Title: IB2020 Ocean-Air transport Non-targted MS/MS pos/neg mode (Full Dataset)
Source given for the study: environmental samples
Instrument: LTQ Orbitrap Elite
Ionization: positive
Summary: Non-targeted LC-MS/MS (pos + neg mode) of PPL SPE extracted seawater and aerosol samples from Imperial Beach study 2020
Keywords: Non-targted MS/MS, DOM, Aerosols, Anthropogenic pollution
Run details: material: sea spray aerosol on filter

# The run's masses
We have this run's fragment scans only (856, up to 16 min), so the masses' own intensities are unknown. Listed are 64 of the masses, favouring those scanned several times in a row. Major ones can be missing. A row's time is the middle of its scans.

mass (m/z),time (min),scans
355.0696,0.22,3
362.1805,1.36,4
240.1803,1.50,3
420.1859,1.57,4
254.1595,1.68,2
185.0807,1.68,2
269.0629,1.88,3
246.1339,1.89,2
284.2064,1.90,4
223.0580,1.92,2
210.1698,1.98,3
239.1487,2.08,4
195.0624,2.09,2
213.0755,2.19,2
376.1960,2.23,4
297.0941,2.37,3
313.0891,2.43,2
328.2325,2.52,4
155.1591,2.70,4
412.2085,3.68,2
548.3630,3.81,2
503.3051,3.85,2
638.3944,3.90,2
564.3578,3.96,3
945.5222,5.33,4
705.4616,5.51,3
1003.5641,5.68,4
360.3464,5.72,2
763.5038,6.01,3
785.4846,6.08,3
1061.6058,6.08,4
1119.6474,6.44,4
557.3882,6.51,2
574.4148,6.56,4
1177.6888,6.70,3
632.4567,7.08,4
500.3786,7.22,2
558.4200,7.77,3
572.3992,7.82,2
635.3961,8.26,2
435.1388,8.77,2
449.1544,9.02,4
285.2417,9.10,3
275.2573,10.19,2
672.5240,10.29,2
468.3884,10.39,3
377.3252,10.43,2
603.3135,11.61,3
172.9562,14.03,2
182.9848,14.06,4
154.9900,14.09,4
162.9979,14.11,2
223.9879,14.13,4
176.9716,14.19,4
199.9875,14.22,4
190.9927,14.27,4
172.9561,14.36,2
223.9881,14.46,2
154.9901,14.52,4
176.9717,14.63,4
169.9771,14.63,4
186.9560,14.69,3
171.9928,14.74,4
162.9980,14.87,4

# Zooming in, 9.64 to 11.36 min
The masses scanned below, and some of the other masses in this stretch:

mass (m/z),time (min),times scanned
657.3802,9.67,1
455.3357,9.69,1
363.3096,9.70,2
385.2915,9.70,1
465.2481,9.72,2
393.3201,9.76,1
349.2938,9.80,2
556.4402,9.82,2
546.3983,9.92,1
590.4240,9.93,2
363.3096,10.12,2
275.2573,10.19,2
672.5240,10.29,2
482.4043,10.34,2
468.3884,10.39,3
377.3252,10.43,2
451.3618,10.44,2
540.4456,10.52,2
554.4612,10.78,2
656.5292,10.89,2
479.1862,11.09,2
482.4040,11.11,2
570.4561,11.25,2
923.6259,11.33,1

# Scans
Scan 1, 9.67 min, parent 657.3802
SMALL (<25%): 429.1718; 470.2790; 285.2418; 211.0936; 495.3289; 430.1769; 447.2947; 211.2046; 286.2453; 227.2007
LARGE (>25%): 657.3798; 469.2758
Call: Ion formula probably C32H58NaO12+. This ion alone may not settle the call. (p = 0.64).
Peak formulas, by exact mass:
  211.0936 C9H16NaO4+
  211.2046 C14H27O+
  285.2418 C17H33O3+
  429.1718 C18H30NaO10+
  447.2947 C23H43O8+
  469.2758 C23H42NaO8+
  657.3798 precursor

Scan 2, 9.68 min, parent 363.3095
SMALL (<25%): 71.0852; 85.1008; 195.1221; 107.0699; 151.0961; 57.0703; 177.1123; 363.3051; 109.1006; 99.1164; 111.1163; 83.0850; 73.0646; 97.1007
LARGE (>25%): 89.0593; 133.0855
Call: Tentatively 3,6,9,12-Tetraoxatetracosan-1-ol, CCCCCCCCCCCCOCCOCCOCCOCCO or a related isomer (C20H42O5, [M+H]+). (p = 0.65). Class: Organooxygen compounds.
Peak formulas, by exact mass:
  57.0703 C4H9+
  71.0852 C5H11+
  85.1008 C6H13+
  107.0699 C4H11O3+
  151.0961 C6H15O4+
  195.1221 C8H19O5+
  363.3051 precursor

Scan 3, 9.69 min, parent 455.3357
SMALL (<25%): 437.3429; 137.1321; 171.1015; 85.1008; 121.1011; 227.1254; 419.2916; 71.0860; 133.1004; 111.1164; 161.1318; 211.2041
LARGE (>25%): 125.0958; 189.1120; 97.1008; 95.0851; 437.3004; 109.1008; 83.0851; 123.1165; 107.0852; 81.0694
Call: Ranked ion formulas (unconfirmed): C26H47O6+, score 0.70. The first would be C26H46O6 as [M+H]+. Assuming C26H47O6+: assigned product ions: 211.2041 C14H27O+, 189.1120 C9H17O4+, 171.1015 C9H15O3+, 161.1318 C12H17+, 137.1321 C10H17+, 133.1004 C10H13+, 125.0958 C8H13O+, 123.1165 C9H15+, 121.1011 C9H13+, 111.1164 C8H15+, 109.1008 C8H13+, 107.0852 C8H11+, 97.1008 C7H13+, 95.0851 C7H11+, 85.1008 C6H13+, 83.0851 C6H11+, 81.0694 C6H9+, 71.0860 C5H11+. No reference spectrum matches.

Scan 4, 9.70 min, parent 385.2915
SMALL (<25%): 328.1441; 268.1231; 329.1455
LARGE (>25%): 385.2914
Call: Comes out with scan 2, and together they fit one molecule, C20H42O5, as [M+H]+ there and [M+Na]+ here. The ion is then C20H42NaO5+.

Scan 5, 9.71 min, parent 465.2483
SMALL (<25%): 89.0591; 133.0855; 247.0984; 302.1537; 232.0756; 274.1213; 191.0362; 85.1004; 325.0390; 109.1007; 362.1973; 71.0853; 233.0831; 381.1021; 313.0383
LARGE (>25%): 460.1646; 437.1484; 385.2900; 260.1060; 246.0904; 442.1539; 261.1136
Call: Low-mass fragments fit 133.0855 C6H13O3+, 109.1007 C8H13+, 89.0591 C4H9O2+, 85.1004 C6H13+, 71.0853 C5H11+. No confident formula. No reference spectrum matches.

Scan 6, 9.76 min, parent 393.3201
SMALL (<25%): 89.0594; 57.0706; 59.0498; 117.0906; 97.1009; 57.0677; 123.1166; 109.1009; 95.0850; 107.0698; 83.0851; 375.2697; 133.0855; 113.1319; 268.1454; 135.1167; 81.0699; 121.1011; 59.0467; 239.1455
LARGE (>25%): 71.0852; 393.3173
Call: Low-mass fragments fit 135.1167 C10H15+, 133.0855 C6H13O3+, 123.1166 C9H15+, 121.1011 C9H13+, 117.0906 C6H13O2+, 113.1319 C8H17+, 109.1009 C8H13+, 107.0698 C4H11O3+, 97.1009 C7H13+, 95.0850 C7H11+, 89.0594 C4H9O2+, 83.0851 C6H11+, 81.0699 C6H9+, 71.0852 C5H11+. Ranked ion formulas (unconfirmed): C21H45O6+, score 0.49. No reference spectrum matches. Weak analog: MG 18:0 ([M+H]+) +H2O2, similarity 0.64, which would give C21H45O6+.

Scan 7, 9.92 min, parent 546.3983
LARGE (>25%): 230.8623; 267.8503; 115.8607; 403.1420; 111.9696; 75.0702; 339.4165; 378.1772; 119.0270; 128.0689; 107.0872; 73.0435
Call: The ion is C29H56NO8+. A better scan would help confirm this.

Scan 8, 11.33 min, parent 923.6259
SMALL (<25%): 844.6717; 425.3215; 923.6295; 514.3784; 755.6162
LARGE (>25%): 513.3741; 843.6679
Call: Ion formula probably C46H92NaO16+. This ion alone may not settle the call. (p = 0.63).
Peak formulas, by exact mass:
  425.3215 C23H46NaO5+
  513.3741 C27H54NaO7+
  923.6295 precursor

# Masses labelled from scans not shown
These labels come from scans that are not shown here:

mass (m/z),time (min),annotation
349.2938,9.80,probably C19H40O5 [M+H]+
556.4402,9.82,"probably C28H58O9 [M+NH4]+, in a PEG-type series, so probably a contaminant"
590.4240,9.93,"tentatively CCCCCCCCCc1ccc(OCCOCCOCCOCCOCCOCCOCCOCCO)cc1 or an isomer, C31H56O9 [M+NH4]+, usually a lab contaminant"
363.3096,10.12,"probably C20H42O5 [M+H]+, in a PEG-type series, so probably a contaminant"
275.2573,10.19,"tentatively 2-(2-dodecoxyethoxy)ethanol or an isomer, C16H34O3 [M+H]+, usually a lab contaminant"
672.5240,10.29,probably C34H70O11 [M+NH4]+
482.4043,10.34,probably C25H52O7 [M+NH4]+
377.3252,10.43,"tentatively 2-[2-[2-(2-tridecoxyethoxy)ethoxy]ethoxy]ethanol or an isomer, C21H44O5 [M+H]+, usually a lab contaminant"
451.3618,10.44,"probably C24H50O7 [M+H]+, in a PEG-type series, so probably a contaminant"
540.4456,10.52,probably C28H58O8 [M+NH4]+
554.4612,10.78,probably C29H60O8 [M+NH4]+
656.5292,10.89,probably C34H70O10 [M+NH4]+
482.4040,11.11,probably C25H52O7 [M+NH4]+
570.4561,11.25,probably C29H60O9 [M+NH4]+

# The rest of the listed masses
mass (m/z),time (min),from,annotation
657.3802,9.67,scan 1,tentatively C32H58NaO12+
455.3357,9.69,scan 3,unknown
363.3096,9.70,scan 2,"tentatively 3,6,9,12-Tetraoxatetracosan-1-ol or an isomer, C20H42O5 [M+H]+, usually a lab contaminant"
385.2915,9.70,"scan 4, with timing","probably [M+Na]+ of the molecule that gives 363.3096 (tentatively 3,6,9,12-Tetraoxatetracosan-1-ol or an isomer), usually a lab contaminant"
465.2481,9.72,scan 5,unknown
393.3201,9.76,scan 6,unknown
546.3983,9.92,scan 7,probably C29H56NO8+
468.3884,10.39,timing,"probably [M+NH4]+ of the molecule that gives 451.3618 (C24H50O7), in a PEG-type series, so probably a contaminant"
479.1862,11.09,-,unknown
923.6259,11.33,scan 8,tentatively C46H92NaO16+

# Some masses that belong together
- At 9.70 min, 2 masses probably come from one molecule, tentatively 3,6,9,12-Tetraoxatetracosan-1-ol or an isomer (C20H42O5), usually a lab contaminant: 363.3096 [M+H]+ and 385.2915 [M+Na]+.
- At 10.44 min, 2 masses probably come from one molecule, C24H50O7, in a PEG-type series, so probably a contaminant: 451.3618 [M+H]+ and 468.3884 [M+NH4]+.